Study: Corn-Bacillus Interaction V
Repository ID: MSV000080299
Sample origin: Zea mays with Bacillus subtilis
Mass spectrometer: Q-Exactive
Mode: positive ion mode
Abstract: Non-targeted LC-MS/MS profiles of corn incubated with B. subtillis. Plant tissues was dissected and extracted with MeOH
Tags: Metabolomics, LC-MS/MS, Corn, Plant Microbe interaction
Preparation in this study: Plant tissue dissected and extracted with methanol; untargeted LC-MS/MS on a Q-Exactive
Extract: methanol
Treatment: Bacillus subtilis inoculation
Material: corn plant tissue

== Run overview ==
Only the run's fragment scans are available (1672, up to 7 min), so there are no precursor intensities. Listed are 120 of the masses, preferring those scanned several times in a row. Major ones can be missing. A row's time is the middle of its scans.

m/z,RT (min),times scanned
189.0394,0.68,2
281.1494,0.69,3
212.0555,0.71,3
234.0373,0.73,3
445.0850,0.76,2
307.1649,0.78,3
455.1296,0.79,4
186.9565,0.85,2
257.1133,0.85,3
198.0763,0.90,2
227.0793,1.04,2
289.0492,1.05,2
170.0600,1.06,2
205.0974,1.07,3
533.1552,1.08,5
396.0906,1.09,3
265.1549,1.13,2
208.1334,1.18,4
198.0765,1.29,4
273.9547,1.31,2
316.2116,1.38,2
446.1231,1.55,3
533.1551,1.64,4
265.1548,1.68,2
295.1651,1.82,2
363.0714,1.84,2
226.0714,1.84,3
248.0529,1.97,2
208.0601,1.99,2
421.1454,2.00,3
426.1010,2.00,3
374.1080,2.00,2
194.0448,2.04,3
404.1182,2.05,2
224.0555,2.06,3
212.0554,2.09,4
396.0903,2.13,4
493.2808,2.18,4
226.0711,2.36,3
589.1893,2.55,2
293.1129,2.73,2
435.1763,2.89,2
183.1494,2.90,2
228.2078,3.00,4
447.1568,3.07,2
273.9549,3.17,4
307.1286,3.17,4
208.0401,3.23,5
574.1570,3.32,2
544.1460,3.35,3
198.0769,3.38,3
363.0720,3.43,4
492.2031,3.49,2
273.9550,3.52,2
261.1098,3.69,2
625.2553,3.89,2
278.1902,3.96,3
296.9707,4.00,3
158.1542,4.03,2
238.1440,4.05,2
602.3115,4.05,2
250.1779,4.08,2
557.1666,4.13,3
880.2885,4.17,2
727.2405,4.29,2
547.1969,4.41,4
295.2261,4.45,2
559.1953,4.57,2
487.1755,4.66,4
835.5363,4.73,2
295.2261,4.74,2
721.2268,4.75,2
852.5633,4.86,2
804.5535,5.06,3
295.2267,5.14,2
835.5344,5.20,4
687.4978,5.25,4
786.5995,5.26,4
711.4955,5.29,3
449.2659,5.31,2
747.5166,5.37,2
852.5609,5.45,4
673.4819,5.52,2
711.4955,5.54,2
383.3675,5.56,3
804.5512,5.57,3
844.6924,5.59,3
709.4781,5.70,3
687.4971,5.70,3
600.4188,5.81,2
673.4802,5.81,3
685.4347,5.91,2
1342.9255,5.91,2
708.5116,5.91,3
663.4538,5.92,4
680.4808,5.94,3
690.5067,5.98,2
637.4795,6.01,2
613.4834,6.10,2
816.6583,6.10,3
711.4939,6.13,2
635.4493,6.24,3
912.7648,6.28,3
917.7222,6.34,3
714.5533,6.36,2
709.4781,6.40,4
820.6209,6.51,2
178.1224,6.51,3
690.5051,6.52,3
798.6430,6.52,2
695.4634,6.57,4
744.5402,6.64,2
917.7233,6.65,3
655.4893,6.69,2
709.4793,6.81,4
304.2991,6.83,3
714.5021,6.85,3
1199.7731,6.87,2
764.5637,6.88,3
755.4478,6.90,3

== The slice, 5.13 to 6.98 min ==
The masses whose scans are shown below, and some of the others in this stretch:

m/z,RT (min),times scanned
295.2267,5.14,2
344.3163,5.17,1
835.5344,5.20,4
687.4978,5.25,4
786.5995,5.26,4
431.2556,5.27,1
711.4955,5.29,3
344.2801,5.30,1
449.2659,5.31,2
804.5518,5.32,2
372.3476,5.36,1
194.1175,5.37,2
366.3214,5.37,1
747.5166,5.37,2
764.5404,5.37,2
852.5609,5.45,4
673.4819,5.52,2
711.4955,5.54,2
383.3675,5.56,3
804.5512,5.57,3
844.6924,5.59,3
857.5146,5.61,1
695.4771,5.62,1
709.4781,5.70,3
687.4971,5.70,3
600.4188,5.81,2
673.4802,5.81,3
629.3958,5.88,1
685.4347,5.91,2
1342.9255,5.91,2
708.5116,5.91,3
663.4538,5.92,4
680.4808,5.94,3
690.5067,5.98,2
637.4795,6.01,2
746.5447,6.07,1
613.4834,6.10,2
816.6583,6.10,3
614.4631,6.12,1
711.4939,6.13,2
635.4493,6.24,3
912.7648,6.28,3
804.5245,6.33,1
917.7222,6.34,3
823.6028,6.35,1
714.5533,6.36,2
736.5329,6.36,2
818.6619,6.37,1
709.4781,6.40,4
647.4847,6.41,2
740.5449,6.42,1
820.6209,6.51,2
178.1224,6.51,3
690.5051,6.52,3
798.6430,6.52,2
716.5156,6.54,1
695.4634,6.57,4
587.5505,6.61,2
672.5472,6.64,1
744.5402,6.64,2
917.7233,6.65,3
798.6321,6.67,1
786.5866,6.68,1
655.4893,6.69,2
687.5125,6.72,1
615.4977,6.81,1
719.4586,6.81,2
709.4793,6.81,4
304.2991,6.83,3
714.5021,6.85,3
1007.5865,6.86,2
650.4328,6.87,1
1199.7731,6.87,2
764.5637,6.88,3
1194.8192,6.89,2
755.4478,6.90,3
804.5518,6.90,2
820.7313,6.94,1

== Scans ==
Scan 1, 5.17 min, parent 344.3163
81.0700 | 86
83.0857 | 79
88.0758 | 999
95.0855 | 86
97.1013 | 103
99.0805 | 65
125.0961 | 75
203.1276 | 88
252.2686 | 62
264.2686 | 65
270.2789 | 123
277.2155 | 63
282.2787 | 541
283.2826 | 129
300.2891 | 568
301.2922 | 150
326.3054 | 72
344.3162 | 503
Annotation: Composition C20H42NO3+; not identified further. Confidence 0.99.
Fragment ions: 81.0700: C6H9+; 83.0857: C6H11+; 88.0758: C4H10NO+; 95.0855: C7H11+; 97.1013: C7H13+; 99.0805: C6H11O+; 125.0961: C8H13O+; 252.2686: C17H34N+ (C3H8O3 lost); 264.2686: C18H34N+; 270.2789: C17H36NO+ (C3H6O2 lost); 282.2787: C18H36NO+ (C2H6O2 lost); 300.2891: C18H38NO2+ (C2H4O lost); 326.3054: C20H40NO2+ (H2O lost); 344.3162: precursor

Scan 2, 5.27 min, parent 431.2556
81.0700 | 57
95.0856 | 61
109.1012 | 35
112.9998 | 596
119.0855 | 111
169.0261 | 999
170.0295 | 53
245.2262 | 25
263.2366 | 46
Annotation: Composition C22H40O6P+; not identified further. This ion alone may not settle the call. Confidence 0.96.
Fragment ions: 81.0700: C6H9+; 95.0856: C7H11+; 112.9998: CH6O4P+; 119.0855: C9H11+; 169.0261: C4H10O5P+; 263.2366: C18H31O+

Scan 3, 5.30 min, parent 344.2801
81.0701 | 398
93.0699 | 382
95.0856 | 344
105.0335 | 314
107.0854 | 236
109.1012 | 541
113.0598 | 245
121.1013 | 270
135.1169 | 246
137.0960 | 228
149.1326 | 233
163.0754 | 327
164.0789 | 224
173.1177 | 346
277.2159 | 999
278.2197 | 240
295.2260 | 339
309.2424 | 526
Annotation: Ion C19H38NO4+, likely [M+NH4]+ of C19H34O4; structure open. Confidence 0.99. Class: Fatty Acyls.
Fragment ions: 81.0701: C6H9+; 93.0699: C7H9+; 95.0856: C7H11+; 105.0335: C7H5O+; 107.0854: C8H11+; 109.1012: C8H13+; 113.0598: C6H9O2+; 121.1013: C9H13+; 135.1169: C10H15+; 137.0960: C9H13O+; 149.1326: C11H17+; 163.0754: C10H11O2+; 173.1177: C9H17O3+; 277.2159: C18H29O2+; 295.2260: C18H31O3+; 309.2424: C19H33O3+ (H2O + NH3 lost)

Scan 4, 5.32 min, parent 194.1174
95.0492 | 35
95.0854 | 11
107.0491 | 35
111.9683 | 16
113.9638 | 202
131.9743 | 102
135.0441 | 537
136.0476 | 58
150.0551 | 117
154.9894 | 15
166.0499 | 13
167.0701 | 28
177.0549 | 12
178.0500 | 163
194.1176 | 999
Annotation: Ion C11H16NO2+, likely [M+H]+ of C11H15NO2; structure open. Confidence 0.73.
Fragment ions: 95.0492: C6H7O+ (C5H9NO lost); 107.0491: C7H7O+ (C4H9NO lost); 135.0441: C8H7O2+ (C3H9N lost); 150.0551: C8H8NO2+ (C3H8 lost); 194.1176: precursor

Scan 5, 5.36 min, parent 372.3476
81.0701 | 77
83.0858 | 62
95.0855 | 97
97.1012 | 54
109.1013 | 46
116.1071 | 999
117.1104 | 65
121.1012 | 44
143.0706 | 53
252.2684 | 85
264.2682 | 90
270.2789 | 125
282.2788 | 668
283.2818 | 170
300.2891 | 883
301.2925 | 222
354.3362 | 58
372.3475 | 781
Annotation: Ion C22H46NO3+, likely [M+H]+ of C22H45NO3; structure open. Confidence 0.96.
Fragment ions: 81.0701: C6H9+; 83.0858: C6H11+; 95.0855: C7H11+; 97.1012: C7H13+; 109.1013: C8H13+; 116.1071: C6H14NO+; 121.1012: C9H13+; 143.0706: C7H11O3+; 252.2684: C17H34N+; 270.2789: C17H36NO+; 282.2788: C18H36NO+ (C4H10O2 lost); 300.2891: C18H38NO2+ (C4H8O lost); 354.3362: C22H44NO2+ (H2O lost); 372.3475: precursor

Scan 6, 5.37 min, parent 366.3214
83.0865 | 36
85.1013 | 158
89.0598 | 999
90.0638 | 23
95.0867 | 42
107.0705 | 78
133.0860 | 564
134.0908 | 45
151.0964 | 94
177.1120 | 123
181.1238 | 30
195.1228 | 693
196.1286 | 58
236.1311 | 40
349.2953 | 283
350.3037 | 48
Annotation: Ion C19H44NO5+, likely [M+NH4]+ of C19H40O5; structure open. Confidence 0.99. Class: Organooxygen compounds.
Fragment ions: 85.1013: C6H13+; 107.0705: C4H11O3+; 151.0964: C6H15O4+; 195.1228: C8H19O5+; 349.2953: C19H41O5+ (NH3 lost)
Candidates for C19H40O5 [M+NH4]+, with the chance of each: 0.49 2-[2-[2-(2-undecoxyethoxy)ethoxy]ethoxy]ethanol, CCCCCCCCCCCOCCOCCOCCOCCO; 0.51 other

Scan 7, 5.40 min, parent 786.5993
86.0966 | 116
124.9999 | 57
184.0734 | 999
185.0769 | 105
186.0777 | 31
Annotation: phosphatidylcholine; PC 36:2; C44H84NO8P; [M+H]+.
Fragment ions: 86.0966: C5H12N+; 124.9999: C2H6O4P+; 184.0734: C5H15NO4P+

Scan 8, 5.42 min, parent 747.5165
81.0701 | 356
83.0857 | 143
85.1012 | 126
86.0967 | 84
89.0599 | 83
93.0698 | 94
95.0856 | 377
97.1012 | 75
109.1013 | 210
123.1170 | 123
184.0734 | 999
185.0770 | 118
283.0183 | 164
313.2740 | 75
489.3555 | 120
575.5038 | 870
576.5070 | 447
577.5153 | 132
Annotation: Fragments with one fitting formula: 123.1170 C9H15+, 109.1013 C8H13+, 97.1012 C7H13+, 95.0856 C7H11+, 93.0698 C7H9+, 89.0599 C4H9O2+, 86.0967 C5H12N+, 85.1012 C6H13+, 83.0857 C6H11+, 81.0701 C6H9+. Formula candidates: C42H71N2O9+, score 0.17. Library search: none.

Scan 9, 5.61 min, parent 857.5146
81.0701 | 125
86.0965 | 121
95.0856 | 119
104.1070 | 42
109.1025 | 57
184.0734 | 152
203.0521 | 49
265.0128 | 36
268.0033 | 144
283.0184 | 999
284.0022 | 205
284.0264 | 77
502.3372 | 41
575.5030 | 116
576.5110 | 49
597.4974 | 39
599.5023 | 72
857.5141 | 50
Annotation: Fragments with one fitting formula: 95.0856 C7H11+, 86.0965 C5H12N+, 81.0701 C6H9+. Formula: undetermined. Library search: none.

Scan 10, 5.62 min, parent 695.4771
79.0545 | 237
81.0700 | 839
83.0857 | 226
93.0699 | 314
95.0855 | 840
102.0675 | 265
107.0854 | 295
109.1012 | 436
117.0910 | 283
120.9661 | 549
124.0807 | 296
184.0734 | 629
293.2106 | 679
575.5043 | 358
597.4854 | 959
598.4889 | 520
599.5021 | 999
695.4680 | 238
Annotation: Fragments with one fitting formula: 109.1012 C8H13+, 107.0854 C8H11+, 95.0855 C7H11+, 93.0699 C7H9+, 83.0857 C6H11+, 81.0700 C6H9+, 79.0545 C6H7+. Formula: undetermined. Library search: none.

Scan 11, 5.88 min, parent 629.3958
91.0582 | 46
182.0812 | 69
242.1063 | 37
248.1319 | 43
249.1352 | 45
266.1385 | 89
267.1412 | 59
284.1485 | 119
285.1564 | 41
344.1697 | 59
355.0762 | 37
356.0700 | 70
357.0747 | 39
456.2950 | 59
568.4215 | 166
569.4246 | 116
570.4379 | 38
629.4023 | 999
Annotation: Formula: undetermined. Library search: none.

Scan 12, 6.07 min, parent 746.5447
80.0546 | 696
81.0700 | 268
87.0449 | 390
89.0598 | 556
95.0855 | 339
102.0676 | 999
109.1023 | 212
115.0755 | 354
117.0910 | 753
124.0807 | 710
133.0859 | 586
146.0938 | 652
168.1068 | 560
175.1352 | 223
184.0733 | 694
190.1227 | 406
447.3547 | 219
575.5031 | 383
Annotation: Fragments with one fitting formula: 115.0755 C6H11O2+, 95.0855 C7H11+, 89.0598 C4H9O2+, 87.0449 C4H7O2+, 81.0700 C6H9+. Commonly read as 89.0598 (polyethylene glycol unit), though other structures fit. Formula: undetermined. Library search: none.

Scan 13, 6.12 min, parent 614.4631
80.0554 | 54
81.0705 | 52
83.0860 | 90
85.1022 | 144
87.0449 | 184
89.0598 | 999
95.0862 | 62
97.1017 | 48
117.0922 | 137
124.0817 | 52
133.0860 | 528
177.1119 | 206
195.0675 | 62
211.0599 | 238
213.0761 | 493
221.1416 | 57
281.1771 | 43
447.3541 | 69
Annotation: Fragments with one fitting formula: 133.0860 C6H13O3+, 95.0862 C7H11+, 89.0598 C4H9O2+, 87.0449 C4H7O2+, 83.0860 C6H11+, 81.0705 C6H9+. Commonly read as 133.0860 (polyethylene glycol unit), 89.0598 (polyethylene glycol unit), though other structures fit. Formula: undetermined. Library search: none.

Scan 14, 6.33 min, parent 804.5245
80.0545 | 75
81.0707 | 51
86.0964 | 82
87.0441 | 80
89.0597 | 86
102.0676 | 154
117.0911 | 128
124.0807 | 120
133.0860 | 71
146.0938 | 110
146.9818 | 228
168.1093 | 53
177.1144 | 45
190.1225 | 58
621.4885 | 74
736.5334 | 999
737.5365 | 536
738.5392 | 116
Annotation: Fragments with one fitting formula: 133.0860 C6H13O3+, 117.0911 C6H13O2+, 89.0597 C4H9O2+, 87.0441 C4H7O2+, 86.0964 C5H12N+, 81.0707 C6H9+. Formula: undetermined. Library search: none.

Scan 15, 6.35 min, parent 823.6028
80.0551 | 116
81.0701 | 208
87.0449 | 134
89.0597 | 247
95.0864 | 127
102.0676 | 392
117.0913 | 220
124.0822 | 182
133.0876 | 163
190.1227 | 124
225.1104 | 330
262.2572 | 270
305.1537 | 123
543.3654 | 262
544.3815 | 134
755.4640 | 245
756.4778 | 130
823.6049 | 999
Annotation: Fragments with one fitting formula: 117.0913 C6H13O2+, 95.0864 C7H11+, 89.0597 C4H9O2+, 87.0449 C4H7O2+, 81.0701 C6H9+. Commonly read as 89.0597 (polyethylene glycol unit), though other structures fit. Formula: undetermined. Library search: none.

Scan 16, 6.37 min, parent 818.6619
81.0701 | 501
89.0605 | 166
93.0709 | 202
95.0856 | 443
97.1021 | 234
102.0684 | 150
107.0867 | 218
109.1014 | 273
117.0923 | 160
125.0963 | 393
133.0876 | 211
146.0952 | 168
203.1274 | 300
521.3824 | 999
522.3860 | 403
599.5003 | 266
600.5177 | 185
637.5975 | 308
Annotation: Ion formula probably C46H90NO10+. The selected precursor is its M+2 isotope peak. Confidence 0.51.

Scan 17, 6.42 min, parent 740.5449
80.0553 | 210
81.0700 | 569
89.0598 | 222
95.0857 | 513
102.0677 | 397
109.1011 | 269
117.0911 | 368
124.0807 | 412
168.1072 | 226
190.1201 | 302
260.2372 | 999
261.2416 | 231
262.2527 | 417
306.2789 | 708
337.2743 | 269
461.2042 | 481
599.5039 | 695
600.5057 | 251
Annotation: Ion formula probably C38H79NO10P+. This ion alone may not settle the call. Confidence 0.75.
Fragment ions: 81.0700: C6H9+; 95.0857: C7H11+; 109.1011: C8H13+; 117.0911: C6H13O2+; 260.2372: C18H30N+; 262.2527: C18H32N+; 306.2789: C20H36NO+; 337.2743: C21H37O3+

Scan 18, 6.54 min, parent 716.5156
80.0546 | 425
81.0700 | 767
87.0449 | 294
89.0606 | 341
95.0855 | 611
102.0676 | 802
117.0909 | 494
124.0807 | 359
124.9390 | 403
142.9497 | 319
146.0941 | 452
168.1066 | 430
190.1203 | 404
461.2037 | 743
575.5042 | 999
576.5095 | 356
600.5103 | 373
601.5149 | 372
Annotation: Fragments with one fitting formula: 95.0855 C7H11+, 87.0449 C4H7O2+, 81.0700 C6H9+. Formula: undetermined. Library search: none.

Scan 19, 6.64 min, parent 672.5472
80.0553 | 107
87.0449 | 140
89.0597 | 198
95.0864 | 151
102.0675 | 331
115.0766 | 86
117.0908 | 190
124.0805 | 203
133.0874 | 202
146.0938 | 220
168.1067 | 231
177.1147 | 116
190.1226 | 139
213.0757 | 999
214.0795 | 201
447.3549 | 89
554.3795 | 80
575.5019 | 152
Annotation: Fragments with one fitting formula: 95.0864 C7H11+, 89.0597 C4H9O2+, 87.0449 C4H7O2+. Commonly read as 89.0597 (polyethylene glycol unit), though other structures fit. Formula: undetermined. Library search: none.

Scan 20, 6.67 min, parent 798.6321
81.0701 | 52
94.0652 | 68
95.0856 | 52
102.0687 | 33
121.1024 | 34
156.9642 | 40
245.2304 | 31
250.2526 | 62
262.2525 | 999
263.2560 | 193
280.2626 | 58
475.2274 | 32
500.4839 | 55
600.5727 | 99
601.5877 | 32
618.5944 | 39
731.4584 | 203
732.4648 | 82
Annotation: Fragments with one fitting formula: 95.0856 C7H11+, 94.0652 C6H8N+, 81.0701 C6H9+. Formula: undetermined. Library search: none.

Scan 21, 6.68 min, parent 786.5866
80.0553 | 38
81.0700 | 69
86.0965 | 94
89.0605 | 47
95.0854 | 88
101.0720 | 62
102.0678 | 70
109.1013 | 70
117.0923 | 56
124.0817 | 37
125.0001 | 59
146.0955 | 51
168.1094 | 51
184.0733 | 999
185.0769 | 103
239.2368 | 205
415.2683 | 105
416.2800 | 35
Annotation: Fragments with one fitting formula: 109.1013 C8H13+, 95.0854 C7H11+, 86.0965 C5H12N+, 81.0700 C6H9+. Formula: undetermined. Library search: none.

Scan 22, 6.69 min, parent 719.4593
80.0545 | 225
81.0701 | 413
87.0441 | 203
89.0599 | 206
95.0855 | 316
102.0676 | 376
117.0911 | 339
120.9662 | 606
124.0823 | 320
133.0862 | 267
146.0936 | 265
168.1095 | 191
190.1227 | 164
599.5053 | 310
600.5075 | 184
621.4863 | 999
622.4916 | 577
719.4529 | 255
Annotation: A weak lead: PA 36:4, C39H69O8P, [M+Na]+. This ion alone may not settle the call. Confidence 0.54.
Fragment ions: 81.0701: C6H9+; 87.0441: C4H7O2+; 95.0855: C7H11+; 117.0911: C6H13O2+; 621.4863: C39H66NaO4+ (H3PO4 lost); 622.4916: C39H67NaO4+•

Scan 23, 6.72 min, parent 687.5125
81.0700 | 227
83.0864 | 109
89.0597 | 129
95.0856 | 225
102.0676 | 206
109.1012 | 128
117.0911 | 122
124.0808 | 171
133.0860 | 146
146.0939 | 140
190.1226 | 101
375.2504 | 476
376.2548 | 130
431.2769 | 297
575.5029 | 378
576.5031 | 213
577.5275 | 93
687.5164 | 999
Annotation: Fragments with one fitting formula: 133.0860 C6H13O3+, 117.0911 C6H13O2+, 109.1012 C8H13+, 95.0856 C7H11+, 89.0597 C4H9O2+, 83.0864 C6H11+, 81.0700 C6H9+. Commonly read as 133.0860 (polyethylene glycol unit), 89.0597 (polyethylene glycol unit), though other structures fit. Formula: undetermined. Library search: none.

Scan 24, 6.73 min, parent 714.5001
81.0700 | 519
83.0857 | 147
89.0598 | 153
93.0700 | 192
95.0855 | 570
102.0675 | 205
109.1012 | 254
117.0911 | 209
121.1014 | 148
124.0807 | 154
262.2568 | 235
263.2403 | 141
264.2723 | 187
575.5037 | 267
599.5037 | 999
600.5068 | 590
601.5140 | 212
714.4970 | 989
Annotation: Appears at about the same time as scan 22, and together they fit one molecule, C39H69O8P, as [M+Na]+ there and [M+NH4]+ here. Without that clue: Fragments with one fitting formula: 121.1014 C9H13+, 117.0911 C6H13O2+, 109.1012 C8H13+, 95.0855 C7H11+, 93.0700 C7H9+, 89.0598 C4H9O2+, 83.0857 C6H11+, 81.0700 C6H9+. Commonly read as 89.0598 (polyethylene glycol unit), though other structures fit. Formula: undetermined. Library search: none.

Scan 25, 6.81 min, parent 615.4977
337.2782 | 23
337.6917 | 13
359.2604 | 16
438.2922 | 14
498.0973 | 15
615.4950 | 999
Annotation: Ion formula probably C39H67O5+.

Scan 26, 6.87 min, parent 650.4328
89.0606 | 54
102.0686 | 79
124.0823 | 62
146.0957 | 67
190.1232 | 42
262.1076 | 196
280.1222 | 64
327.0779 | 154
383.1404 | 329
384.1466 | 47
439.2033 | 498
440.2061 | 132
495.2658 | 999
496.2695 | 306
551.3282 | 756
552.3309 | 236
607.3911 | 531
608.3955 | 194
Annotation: Fragments with one fitting formula: 146.0957 C10H12N+, 89.0606 C4H9O2+. Formula candidates: C33H66NO7P2+, score 0.12. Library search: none.

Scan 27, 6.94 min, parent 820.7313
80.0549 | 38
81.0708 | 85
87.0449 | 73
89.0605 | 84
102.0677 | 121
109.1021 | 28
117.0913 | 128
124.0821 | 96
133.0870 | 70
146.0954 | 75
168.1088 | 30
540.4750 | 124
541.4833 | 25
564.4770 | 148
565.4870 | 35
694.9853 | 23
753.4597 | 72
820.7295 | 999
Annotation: Fragments with one fitting formula: 117.0913 C6H13O2+, 89.0605 C4H9O2+, 87.0449 C4H7O2+. Commonly read as 89.0605 (polyethylene glycol unit), though other structures fit. Formula: undetermined. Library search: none.

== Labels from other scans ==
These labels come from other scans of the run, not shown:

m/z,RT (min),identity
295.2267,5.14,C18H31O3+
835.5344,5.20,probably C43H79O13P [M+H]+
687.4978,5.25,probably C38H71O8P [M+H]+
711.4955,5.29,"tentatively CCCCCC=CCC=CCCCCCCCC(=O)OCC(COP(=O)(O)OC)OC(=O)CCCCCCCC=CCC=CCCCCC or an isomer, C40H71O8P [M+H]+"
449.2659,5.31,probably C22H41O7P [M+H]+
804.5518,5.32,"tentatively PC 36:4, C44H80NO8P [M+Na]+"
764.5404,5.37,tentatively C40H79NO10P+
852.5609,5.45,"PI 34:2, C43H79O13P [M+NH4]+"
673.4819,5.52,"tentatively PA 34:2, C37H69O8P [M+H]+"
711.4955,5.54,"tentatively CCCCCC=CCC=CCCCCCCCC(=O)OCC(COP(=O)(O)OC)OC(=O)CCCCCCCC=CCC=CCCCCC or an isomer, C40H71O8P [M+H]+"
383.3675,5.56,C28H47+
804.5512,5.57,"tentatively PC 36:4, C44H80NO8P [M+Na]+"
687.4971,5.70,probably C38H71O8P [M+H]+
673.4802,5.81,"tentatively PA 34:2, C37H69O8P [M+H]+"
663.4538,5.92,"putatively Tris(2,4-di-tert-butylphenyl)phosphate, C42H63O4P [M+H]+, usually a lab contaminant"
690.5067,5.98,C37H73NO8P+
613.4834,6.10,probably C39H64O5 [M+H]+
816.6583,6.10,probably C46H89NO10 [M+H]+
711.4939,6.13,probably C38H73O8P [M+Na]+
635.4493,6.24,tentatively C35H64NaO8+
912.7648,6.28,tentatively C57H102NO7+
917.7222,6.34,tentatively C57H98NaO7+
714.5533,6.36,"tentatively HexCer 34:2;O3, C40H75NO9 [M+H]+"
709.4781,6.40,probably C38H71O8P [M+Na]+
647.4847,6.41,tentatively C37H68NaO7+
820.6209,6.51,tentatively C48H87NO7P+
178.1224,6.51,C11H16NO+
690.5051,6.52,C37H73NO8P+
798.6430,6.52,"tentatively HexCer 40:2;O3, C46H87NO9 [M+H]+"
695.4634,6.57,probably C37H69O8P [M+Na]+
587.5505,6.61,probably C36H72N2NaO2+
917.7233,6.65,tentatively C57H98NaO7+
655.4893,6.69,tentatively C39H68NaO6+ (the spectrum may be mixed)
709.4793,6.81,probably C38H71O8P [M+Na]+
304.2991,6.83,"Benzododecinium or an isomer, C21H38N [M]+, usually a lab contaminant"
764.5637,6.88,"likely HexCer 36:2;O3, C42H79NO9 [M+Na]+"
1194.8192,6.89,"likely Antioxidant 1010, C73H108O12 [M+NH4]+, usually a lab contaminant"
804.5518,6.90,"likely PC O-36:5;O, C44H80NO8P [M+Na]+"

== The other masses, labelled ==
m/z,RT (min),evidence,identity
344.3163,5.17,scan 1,C20H42NO3+
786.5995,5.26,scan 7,"PC 36:2, C44H84NO8P [M+H]+"
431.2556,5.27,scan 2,probably C22H40O6P+
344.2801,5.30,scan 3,probably C19H34O4 [M+NH4]+
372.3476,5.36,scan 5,probably C22H45NO3 [M+H]+
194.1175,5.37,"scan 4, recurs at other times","probably C11H15NO2 [M+H]+ (perhaps background, or a peak's tail)"
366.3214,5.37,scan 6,probably C19H40O5 [M+NH4]+
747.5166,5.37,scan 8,not assigned
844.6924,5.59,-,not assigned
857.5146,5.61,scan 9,not assigned
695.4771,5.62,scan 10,not assigned
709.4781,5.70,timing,probably [M+Na]+ of the molecule that gives 687.4971 (C38H71O8P)
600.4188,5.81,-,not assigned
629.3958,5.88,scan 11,not assigned
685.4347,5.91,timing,"probably [M+Na]+ of the molecule that gives 663.4538 (putatively Tris(2,4-di-tert-butylphenyl)phosphate), usually a lab contaminant"
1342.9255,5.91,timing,"probably [2M+NH4]+ of the molecule that gives 663.4538 (putatively Tris(2,4-di-tert-butylphenyl)phosphate), usually a lab contaminant"
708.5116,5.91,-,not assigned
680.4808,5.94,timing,"probably [M+NH4]+ of the molecule that gives 663.4538 (putatively Tris(2,4-di-tert-butylphenyl)phosphate), usually a lab contaminant"
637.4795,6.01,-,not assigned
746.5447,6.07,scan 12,not assigned
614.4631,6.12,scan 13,not assigned
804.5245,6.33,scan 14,not assigned
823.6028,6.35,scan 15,not assigned
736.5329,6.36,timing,probably [M+Na]+ of the molecule that gives 714.5533 (tentatively HexCer 34:2;O3)
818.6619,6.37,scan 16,perhaps an isotope peak of C46H90NO10+
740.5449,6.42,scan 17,tentatively C38H79NO10P+
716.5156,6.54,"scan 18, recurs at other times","not assigned (perhaps background, or a peak's tail)"
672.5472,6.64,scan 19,not assigned
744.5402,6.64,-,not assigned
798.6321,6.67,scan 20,not assigned
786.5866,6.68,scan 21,not assigned
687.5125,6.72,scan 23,not assigned
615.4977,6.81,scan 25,tentatively C39H67O5+
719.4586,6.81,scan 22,"tentatively PA 36:4, C39H69O8P [M+Na]+"
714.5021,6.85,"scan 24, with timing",probably [M+NH4]+ of the molecule that gives 719.4586 (tentatively PA 36:4)
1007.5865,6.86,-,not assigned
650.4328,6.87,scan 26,not assigned
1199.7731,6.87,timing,"probably [M+Na]+ of the molecule that gives 1194.8192 (likely Antioxidant 1010), usually a lab contaminant"
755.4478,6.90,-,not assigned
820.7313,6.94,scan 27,not assigned

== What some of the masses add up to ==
- At 5.70 min, 2 masses probably come from one molecule, C38H71O8P: 687.4971 [M+H]+ and 709.4781 [M+Na]+.
- At 5.92 min, 4 masses probably come from one molecule, putatively Tris(2,4-di-tert-butylphenyl)phosphate (C42H63O4P), usually a lab contaminant: 663.4538 [M+H]+, 685.4347 [M+Na]+, 680.4808 [M+NH4]+ and 1342.9255 [2M+NH4]+.
- At 6.36 min, 2 masses probably come from one molecule, tentatively HexCer 34:2;O3 (C40H75NO9): 714.5533 [M+H]+ and 736.5329 [M+Na]+.
- At 6.81 min, 2 masses probably come from one molecule, tentatively PA 36:4 (C39H69O8P): 719.4586 [M+Na]+ and 714.5021 [M+NH4]+.
- At 6.89 min, 2 masses probably come from one molecule, likely Antioxidant 1010 (C73H108O12), usually a lab contaminant: 1194.8192 [M+NH4]+ and 1199.7731 [M+Na]+.